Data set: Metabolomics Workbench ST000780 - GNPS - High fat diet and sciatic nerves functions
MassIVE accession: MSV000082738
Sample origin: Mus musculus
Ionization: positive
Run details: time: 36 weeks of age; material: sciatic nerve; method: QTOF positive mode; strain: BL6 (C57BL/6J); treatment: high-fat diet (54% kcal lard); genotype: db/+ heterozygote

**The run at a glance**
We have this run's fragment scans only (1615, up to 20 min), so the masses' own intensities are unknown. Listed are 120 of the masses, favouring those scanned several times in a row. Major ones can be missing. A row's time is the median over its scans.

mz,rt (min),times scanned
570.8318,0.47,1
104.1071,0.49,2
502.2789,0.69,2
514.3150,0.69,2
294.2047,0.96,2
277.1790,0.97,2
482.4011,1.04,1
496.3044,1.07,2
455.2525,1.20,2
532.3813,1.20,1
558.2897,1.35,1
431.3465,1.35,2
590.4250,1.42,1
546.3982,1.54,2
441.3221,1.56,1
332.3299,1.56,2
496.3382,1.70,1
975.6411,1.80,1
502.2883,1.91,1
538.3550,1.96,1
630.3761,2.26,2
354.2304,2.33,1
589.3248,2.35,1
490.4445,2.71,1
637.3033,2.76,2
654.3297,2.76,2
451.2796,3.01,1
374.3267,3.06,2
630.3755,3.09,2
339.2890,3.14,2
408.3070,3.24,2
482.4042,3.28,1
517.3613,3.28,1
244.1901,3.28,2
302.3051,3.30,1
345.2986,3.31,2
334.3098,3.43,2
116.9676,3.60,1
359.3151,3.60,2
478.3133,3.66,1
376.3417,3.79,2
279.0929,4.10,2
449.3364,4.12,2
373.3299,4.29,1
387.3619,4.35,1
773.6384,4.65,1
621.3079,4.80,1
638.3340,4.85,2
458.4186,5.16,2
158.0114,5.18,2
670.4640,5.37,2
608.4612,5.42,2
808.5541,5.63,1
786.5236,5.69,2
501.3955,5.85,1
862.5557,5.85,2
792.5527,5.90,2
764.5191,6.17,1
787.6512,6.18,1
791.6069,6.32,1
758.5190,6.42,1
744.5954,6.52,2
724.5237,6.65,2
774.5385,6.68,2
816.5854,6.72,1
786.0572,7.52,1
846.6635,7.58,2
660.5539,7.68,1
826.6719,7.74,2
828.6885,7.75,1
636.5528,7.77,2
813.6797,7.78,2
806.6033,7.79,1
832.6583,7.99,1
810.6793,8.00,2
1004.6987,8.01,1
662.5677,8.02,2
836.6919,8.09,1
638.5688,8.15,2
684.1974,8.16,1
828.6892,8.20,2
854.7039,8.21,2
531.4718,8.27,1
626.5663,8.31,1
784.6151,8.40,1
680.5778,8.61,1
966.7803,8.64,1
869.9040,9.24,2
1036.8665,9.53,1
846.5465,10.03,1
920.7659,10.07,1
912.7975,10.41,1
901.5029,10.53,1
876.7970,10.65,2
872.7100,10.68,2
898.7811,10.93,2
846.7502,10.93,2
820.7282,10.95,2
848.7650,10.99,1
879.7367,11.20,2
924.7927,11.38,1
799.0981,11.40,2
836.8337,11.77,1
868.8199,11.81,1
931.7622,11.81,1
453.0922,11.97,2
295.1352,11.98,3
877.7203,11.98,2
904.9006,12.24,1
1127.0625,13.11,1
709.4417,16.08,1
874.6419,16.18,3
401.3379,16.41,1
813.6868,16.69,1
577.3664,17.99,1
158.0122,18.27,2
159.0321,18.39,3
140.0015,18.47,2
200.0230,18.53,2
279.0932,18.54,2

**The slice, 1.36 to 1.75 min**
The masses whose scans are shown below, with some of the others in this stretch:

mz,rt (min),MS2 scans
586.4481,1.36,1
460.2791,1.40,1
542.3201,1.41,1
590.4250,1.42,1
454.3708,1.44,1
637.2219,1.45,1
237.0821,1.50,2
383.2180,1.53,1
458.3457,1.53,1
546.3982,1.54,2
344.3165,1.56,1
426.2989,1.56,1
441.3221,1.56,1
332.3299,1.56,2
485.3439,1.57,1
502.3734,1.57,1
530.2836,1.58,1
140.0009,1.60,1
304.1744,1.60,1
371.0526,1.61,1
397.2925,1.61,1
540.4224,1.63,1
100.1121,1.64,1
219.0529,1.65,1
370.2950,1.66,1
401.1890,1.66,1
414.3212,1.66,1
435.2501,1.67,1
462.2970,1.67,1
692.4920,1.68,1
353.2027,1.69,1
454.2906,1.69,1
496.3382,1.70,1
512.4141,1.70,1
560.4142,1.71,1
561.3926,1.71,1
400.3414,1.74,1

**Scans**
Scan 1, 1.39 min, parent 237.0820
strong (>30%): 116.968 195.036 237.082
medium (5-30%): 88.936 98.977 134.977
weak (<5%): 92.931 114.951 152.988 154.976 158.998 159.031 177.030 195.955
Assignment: Likely inorganic or metal-containing ion. Confidence 0.93.

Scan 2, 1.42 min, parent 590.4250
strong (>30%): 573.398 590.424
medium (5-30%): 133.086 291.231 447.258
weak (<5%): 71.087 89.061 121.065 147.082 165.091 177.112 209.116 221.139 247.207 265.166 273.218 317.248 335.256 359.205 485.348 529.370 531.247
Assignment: C31H60NO9+; most likely C31H56O9 as [M+NH4]+. No structure assigned. Confidence 0.95. Class: Phenol ethers.
Assigned peaks: 165.091: C10H13O2+ | 247.207: C17H27O+ | 291.231: C19H31O2+ | 447.258: C22H39O9+ loss of C9H21N | 573.398: C31H57O9+ loss of NH3 | 590.424: precursor
Chance of each structure for C31H56O9 [M+NH4]+: 0.43 CCCCCCCCCc1ccc(OCCOCCOCCOCCOCCOCCOCCOCCO)cc1 | 0.11 CCCCCCC(C)(C)c1ccc(OCCOCCOCCOCCOCCOCCOCCOCCO)cc1 | 0.04 CCCCC(CCCC)c1ccc(OCCOCCOCCOCCOCCOCCOCCOCCO)cc1 | 0.04 CCC(C)CCC(CC)c1ccc(OCCOCCOCCOCCOCCOCCOCCOCCO)cc1 | 0.38 none of these

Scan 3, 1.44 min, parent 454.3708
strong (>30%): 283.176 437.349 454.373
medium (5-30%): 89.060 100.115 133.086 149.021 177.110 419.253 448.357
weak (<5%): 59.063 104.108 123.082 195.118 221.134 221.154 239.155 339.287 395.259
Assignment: C23H52NO7+; most likely C23H48O7 as [M+NH4]+. No structure assigned. Confidence 0.96. Class: Organooxygen compounds.
Assigned peaks: 89.060: C4H9O2+ | 133.086: C6H13O3+ | 283.176: C12H27O7+ loss of C11H25N | 437.349: C23H49O7+ loss of NH3 | 454.373: precursor
Chance of each structure for C23H48O7 [M+NH4]+: 0.39 CCCCCCCCCCCOCCOCCOCCOCCOCCOCCO | 0.03 CCCCCCCCCC(C)OCCOCCOCCOCCOCCOCCO (in silico) | 0.58 none of these

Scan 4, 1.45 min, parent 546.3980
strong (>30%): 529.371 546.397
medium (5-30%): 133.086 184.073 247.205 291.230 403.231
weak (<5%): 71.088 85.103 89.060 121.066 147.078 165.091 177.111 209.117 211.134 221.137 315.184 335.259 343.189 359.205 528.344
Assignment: C29H56NO8+; most likely C29H52O8 as [M+NH4]+. No structure assigned. Confidence 0.99. Class: Benzene and substituted derivatives.
Assigned peaks: 121.066: C8H9O+ | 165.091: C10H13O2+ | 209.117: C12H17O3+ | 247.205: C17H27O+ | 291.230: C19H31O2+ | 403.231: C20H35O8+ loss of C9H21N | 529.371: C29H53O8+ loss of NH3 | 546.397: precursor
Chance of each structure for C29H52O8 [M+NH4]+: 0.31 CCCCCCC(C)(C)c1ccc(OCCOCCOCCOCCOCCOCCOCCO)cc1 | 0.15 CCCCCCCCCc1ccc(OCCOCCOCCOCCOCCOCCOCCO)cc1 | 0.05 CCC(C)CCC(CC)c1ccc(OCCOCCOCCOCCOCCOCCOCCO)cc1 | 0.04 CC(C)CCCCCCc1ccc(OCCOCCOCCOCCOCCOCCOCCO)cc1 | 0.45 none of these

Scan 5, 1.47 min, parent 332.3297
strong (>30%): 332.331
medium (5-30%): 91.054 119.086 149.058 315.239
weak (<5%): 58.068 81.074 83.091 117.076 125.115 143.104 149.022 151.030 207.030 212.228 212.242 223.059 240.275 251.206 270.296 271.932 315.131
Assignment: The ion is C23H42N+.

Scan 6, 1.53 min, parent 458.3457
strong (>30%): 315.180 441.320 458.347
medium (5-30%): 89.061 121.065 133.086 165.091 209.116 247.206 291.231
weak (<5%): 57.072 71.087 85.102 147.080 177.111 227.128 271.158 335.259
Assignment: C25H48NO6+; most likely C25H44O6 as [M+NH4]+. No structure assigned. Confidence 0.99. Class: Benzene and substituted derivatives.
Assigned peaks: 121.065: C8H9O+ | 165.091: C10H13O2+ | 209.116: C12H17O3+ | 247.206: C17H27O+ | 315.180: C16H27O6+ loss of C9H21N | 441.320: C25H45O6+ loss of NH3 | 458.347: precursor
Chance of each structure for C25H44O6 [M+NH4]+: 0.50 CCCCCCC(C)(C)c1ccc(OCCOCCOCCOCCOCCO)cc1 | 0.06 CCCCCCCCCc1ccc(OCCOCCOCCOCCOCCO)cc1 | 0.04 CCC(C)CCC(CC)c1ccc(OCCOCCOCCOCCOCCO)cc1 | 0.04 CCCCCC(C)(CC)c1ccc(OCCOCCOCCOCCOCCO)cc1 | 0.36 none of these

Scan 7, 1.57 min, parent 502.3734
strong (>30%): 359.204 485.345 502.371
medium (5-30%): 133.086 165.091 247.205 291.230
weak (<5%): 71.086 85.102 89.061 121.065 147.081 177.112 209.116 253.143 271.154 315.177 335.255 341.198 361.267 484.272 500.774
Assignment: C27H52NO7+; most likely C27H48O7 as [M+NH4]+. No structure assigned. Confidence 0.90. Class: Benzene and substituted derivatives.
Assigned peaks: 121.065: C8H9O+ | 165.091: C10H13O2+ | 209.116: C12H17O3+ | 247.205: C17H27O+ | 359.204: C18H31O7+ loss of C9H21N | 485.345: C27H49O7+ loss of NH3 | 502.371: precursor
Chance of each structure for C27H48O7 [M+NH4]+: 0.13 CCCCCCC(C)(C)c1ccc(OCCOCCOCCOCCOCCOCCO)cc1 | 0.12 CCCCCCCCCc1ccc(OCCOCCOCCOCCOCCOCCO)cc1 | 0.75 none of these

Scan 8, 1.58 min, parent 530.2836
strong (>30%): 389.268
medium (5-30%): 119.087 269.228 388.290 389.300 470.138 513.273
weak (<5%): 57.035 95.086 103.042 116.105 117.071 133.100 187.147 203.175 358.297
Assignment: The ion is C26H45NO8P+. Confidence 0.97. Class: Glycerophospholipids.
Assigned peaks: 117.071: C9H9+ | 119.087: C9H11+ | 269.228: C20H29+ | 389.268: C24H37O4+ loss of C2H8NO4P

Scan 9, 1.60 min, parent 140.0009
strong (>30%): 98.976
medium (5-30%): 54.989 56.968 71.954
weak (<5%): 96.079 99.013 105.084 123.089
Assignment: Likely inorganic or metal-containing ion. Confidence 0.80.

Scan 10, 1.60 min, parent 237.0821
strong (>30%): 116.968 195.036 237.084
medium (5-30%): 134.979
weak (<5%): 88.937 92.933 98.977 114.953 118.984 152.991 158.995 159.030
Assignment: Likely inorganic or metal-containing ion. Confidence 0.93.

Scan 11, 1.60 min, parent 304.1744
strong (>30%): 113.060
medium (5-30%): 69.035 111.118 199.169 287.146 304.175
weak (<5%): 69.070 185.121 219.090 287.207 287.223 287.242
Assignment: Tentatively C=C(C)C(=O)OCCOCCOCCOC(=O)C(=C)C or a related isomer (C14H22O6, [M+NH4]+). Confidence 0.52. Class: Carboxylic acids and derivatives.
Assigned peaks: 111.118: C8H15+ loss of C6H11NO6 | 113.060: C6H9O2+ loss of C8H17NO4 | 199.169: C12H23O2+ loss of C2H3NO4 | 304.175: precursor
Chance of each structure for C14H22O6 [M+NH4]+: 0.46 C=C(C)C(=O)OCCOCCOCCOC(=O)C(=C)C | 0.54 none of these

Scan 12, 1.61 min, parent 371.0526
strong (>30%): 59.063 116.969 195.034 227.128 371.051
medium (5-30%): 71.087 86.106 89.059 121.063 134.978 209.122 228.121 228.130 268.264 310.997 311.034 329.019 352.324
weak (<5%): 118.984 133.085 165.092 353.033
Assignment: Likely metal adduct ion. A better scan would help confirm this. Confidence 0.69.

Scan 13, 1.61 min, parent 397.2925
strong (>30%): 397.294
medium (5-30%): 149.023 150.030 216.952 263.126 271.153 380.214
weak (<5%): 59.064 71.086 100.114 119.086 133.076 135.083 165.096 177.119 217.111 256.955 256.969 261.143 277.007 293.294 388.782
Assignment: The ion is C23H41O5+. A better scan would help confirm this.

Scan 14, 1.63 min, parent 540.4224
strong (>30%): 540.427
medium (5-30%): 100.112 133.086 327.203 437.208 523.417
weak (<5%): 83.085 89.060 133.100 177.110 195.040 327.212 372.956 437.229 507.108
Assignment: Best ion formula, uncertain: C31H58NO6+. The call may need more than this one scan.

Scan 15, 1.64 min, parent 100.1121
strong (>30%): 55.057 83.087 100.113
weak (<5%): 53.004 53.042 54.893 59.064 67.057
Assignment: The ion is C6H14N+.

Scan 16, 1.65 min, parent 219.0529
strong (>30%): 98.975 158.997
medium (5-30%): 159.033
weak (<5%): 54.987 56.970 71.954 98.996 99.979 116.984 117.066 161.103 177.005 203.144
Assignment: Likely metal adduct ion. Confidence 0.60.

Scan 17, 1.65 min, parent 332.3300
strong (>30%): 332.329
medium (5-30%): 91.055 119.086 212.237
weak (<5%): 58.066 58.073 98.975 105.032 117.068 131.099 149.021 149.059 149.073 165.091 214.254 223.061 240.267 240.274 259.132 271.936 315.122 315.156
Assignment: Likely Benzyl-dimethyl-tetradecylammonium, CCCCCCCCCCCCCC[N+](C)(C)Cc1ccccc1 or a close isomer (C23H42N, [M]+). Confidence 0.73. Class: Benzene and substituted derivatives. A better scan would help confirm this.
Assigned peaks: 58.066: C3H8N+ | 91.055: C7H7+ | 119.086: C9H11+ | 212.237: C14H30N+ loss of C9H12 | 214.254: C14H32N+ loss of C9H10 | 240.267: C16H34N+ loss of C7H8 | 332.329: precursor

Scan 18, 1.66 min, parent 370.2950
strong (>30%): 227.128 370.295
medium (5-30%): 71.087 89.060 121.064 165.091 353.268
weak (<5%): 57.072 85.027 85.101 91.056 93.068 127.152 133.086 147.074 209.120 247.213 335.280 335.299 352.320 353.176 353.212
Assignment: C21H40NO4+; most likely C21H36O4 as [M+NH4]+. No structure assigned. Confidence 0.99.
Assigned peaks: 121.064: C8H9O+ | 165.091: C10H13O2+ | 227.128: C12H19O4+ loss of C9H21N | 353.268: C21H37O4+ loss of NH3 | 370.295: precursor
Chance of each structure for C21H36O4 [M+NH4]+: 0.43 CCCCCCC(C)(C)c1ccc(OCCOCCOCCO)cc1 | 0.03 2-[2-[2-(4-nonylphenoxy)ethoxy]ethoxy]ethanol, CCCCCCCCCc1ccc(OCCOCCOCCO)cc1 | 0.54 none of these

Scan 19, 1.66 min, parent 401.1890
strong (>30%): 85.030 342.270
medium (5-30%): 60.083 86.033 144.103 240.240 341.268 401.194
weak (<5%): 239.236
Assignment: By mass alone: 144.103 C7H14NO2+, 85.030 C4H5O2+.

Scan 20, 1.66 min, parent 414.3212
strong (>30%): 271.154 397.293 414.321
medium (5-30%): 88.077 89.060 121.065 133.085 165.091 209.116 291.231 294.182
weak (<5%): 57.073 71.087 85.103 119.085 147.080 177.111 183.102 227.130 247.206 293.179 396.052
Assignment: C23H44NO5+; most likely C23H40O5 as [M+NH4]+. No structure assigned. Confidence 0.99.
Assigned peaks: 121.065: C8H9O+ | 165.091: C10H13O2+ | 209.116: C12H17O3+ | 271.154: C14H23O5+ loss of C9H21N | 397.293: C23H41O5+ loss of NH3 | 414.321: precursor
Chance of each structure for C23H40O5 [M+NH4]+: 0.43 CCCCCCC(C)(C)c1ccc(OCCOCCOCCOCCO)cc1 | 0.14 nonoxynol 4, CCCCCCCCCc1ccc(OCCOCCOCCOCCO)cc1 | 0.03 CCCCCC(C)(CC)c1ccc(OCCOCCOCCOCCO)cc1 | 0.40 none of these

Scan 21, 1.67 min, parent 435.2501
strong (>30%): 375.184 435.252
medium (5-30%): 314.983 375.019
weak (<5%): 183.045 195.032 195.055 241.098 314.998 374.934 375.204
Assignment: Elutes with scan 20, and the two masses fit one molecule, C23H40O5, as [M+NH4]+ there and [M+K]+ here. So this ion is probably C23H40KO5+.

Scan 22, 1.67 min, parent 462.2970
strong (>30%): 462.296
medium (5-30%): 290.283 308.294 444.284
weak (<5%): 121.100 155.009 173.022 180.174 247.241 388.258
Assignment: A weak lead: LPE O-18:3, C23H44NO6P, [M+H]+. This ion alone may not settle the call. Confidence 0.55.
Assigned peaks: 247.241: C18H31+ | 290.283: C20H36N+ loss of C3H9O6P | 308.294: C20H38NO+ loss of C3H7O5P | 462.296: precursor

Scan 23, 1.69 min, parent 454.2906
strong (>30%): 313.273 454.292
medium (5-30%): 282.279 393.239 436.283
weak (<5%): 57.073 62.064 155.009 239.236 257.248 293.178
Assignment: [M+H]+ of LPE 16:0, C21H44NO7P (rule-based lipid annotation). The spectrum gives chain length, not branching or attachment site.
Assigned peaks: 282.279: C18H36NO+ loss of C3H9O6P | 313.273: C19H37O3+ loss of C2H8NO4P | 393.239: C19H38O6P+ loss of C2H7NO | 436.283: C21H43NO6P+ loss of H2O | 454.292: precursor

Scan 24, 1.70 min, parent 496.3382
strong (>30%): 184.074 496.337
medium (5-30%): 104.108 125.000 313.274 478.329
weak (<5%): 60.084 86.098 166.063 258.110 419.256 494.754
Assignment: LPC 16:0, C24H50NO7P, [M+H]+; lysophosphatidylcholine by its class-specific fragments. Branching and the place of the chain on the backbone are not determined.
Assigned peaks: 104.108: C5H14NO+ | 125.000: C2H6O4P+ | 184.074: C5H15NO4P+ | 313.274: C19H37O3+ loss of C5H14NO4P | 478.329: C24H49NO6P+ loss of H2O | 496.337: precursor

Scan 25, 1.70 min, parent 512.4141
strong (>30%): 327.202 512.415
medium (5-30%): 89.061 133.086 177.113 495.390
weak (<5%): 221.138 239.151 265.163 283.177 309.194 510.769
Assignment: C26H58NO8+; most likely C26H54O8 as [M+NH4]+. No structure assigned. Confidence 0.97. Class: Organooxygen compounds.
Assigned peaks: 89.061: C4H9O2+ | 133.086: C6H13O3+ | 177.113: C8H17O4+ | 283.177: C12H27O7+ | 327.202: C14H31O8+ loss of C12H27N | 495.390: C26H55O8+ loss of NH3 | 512.415: precursor
Chance of each structure for C26H54O8 [M+NH4]+: 0.18 Dodecylheptaglycol, CCCCCCCCCCCCOCCOCCOCCOCCOCCOCCOCCO | 0.07 CCCCCCCCCCC(C)OCCOCCOCCOCCOCCOCCOCCO (in silico) | 0.06 CCCCCCCC(CCCC)OCCOCCOCCOCCOCCOCCOCCO | 0.69 none of these

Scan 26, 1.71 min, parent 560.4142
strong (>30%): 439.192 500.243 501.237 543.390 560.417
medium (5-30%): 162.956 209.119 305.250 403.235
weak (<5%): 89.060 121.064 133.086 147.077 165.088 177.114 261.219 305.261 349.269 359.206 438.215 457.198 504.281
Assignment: C30H58NO8+; most likely C30H54O8 as [M+NH4]+. No structure assigned.

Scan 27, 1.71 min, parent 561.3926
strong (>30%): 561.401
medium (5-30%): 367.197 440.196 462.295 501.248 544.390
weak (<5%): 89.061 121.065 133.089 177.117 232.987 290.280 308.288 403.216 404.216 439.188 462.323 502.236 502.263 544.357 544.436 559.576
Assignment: The ion is C28H58NaO9+. This ion alone may not settle the call.

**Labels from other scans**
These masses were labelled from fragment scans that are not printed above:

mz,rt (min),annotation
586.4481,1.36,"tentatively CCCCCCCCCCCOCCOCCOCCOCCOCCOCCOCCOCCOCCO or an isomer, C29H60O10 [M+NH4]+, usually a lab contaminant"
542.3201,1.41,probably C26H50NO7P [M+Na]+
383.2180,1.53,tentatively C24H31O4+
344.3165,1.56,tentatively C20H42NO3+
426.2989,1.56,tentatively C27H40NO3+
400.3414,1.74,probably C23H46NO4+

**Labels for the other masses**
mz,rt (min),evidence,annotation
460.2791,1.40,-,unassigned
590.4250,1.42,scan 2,"probably C31H56O9 [M+NH4]+, in a PEG-type series, so probably a contaminant"
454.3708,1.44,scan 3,probably C23H48O7 [M+NH4]+
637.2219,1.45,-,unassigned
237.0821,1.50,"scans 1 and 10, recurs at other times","probably an inorganic or metal-containing ion (perhaps background, or a peak's tail)"
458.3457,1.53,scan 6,"probably C25H44O6 [M+NH4]+, in a PEG-type series, so probably a contaminant"
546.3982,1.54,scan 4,"probably C29H52O8 [M+NH4]+, in a PEG-type series, so probably a contaminant"
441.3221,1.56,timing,"probably [M+H]+ of the molecule that gives 458.3457 (C25H44O6), in a PEG-type series, so probably a contaminant"
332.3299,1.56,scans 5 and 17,"likely Benzyl-dimethyl-tetradecylammonium or an isomer, C23H42N [M]+, usually a lab contaminant"
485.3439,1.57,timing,"probably [M+H]+ of the molecule that gives 502.3734 (C27H48O7), in a PEG-type series, so probably a contaminant"
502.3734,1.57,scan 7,"probably C27H48O7 [M+NH4]+, in a PEG-type series, so probably a contaminant"
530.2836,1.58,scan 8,C26H45NO8P+
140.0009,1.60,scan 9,probably an inorganic or metal-containing ion
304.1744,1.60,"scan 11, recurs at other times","tentatively C=C(C)C(=O)OCCOCCOCCOC(=O)C(=C)C or an isomer, C14H22O6 [M+NH4]+, usually a lab contaminant (perhaps background, or a peak's tail)"
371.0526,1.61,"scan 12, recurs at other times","probably a metal adduct ion (perhaps background, or a peak's tail)"
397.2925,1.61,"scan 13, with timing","probably [M+H]+ of the molecule that gives 414.3212 (C23H40O5), in a PEG-type series, so probably a contaminant"
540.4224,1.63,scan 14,tentatively C31H58NO6+
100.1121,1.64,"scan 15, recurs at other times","probably C6H14N+ (perhaps background, or a peak's tail)"
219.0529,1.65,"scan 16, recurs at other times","probably a metal adduct ion (perhaps background, or a peak's tail)"
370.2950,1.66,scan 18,"probably C21H36O4 [M+NH4]+, in a PEG-type series, so probably a contaminant"
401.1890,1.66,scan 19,unassigned
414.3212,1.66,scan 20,"probably C23H40O5 [M+NH4]+, in a PEG-type series, so probably a contaminant"
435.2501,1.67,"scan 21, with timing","probably [M+K]+ of the molecule that gives 414.3212 (C23H40O5), in a PEG-type series, so probably a contaminant"
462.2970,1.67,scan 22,"tentatively LPE O-18:3, C23H44NO6P [M+H]+"
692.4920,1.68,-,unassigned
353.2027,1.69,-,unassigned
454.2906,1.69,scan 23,"LPE 16:0, C21H44NO7P [M+H]+"
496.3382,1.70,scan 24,"LPC 16:0, C24H50NO7P [M+H]+"
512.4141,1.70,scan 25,probably C26H54O8 [M+NH4]+
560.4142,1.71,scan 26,probably C30H54O8 [M+NH4]+
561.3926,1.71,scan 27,probably C28H58NaO9+

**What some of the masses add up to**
- At 1.53 min, 2 masses probably come from one molecule, C25H44O6, in a PEG-type series, so probably a contaminant: 458.3457 [M+NH4]+ and 441.3221 [M+H]+.
- At 1.57 min, 2 masses probably come from one molecule, C27H48O7, in a PEG-type series, so probably a contaminant: 502.3734 [M+NH4]+ and 485.3439 [M+H]+.
- At 1.66 min, 3 masses probably come from one molecule, C23H40O5, in a PEG-type series, so probably a contaminant: 414.3212 [M+NH4]+, 397.2925 [M+H]+ and 435.2501 [M+K]+.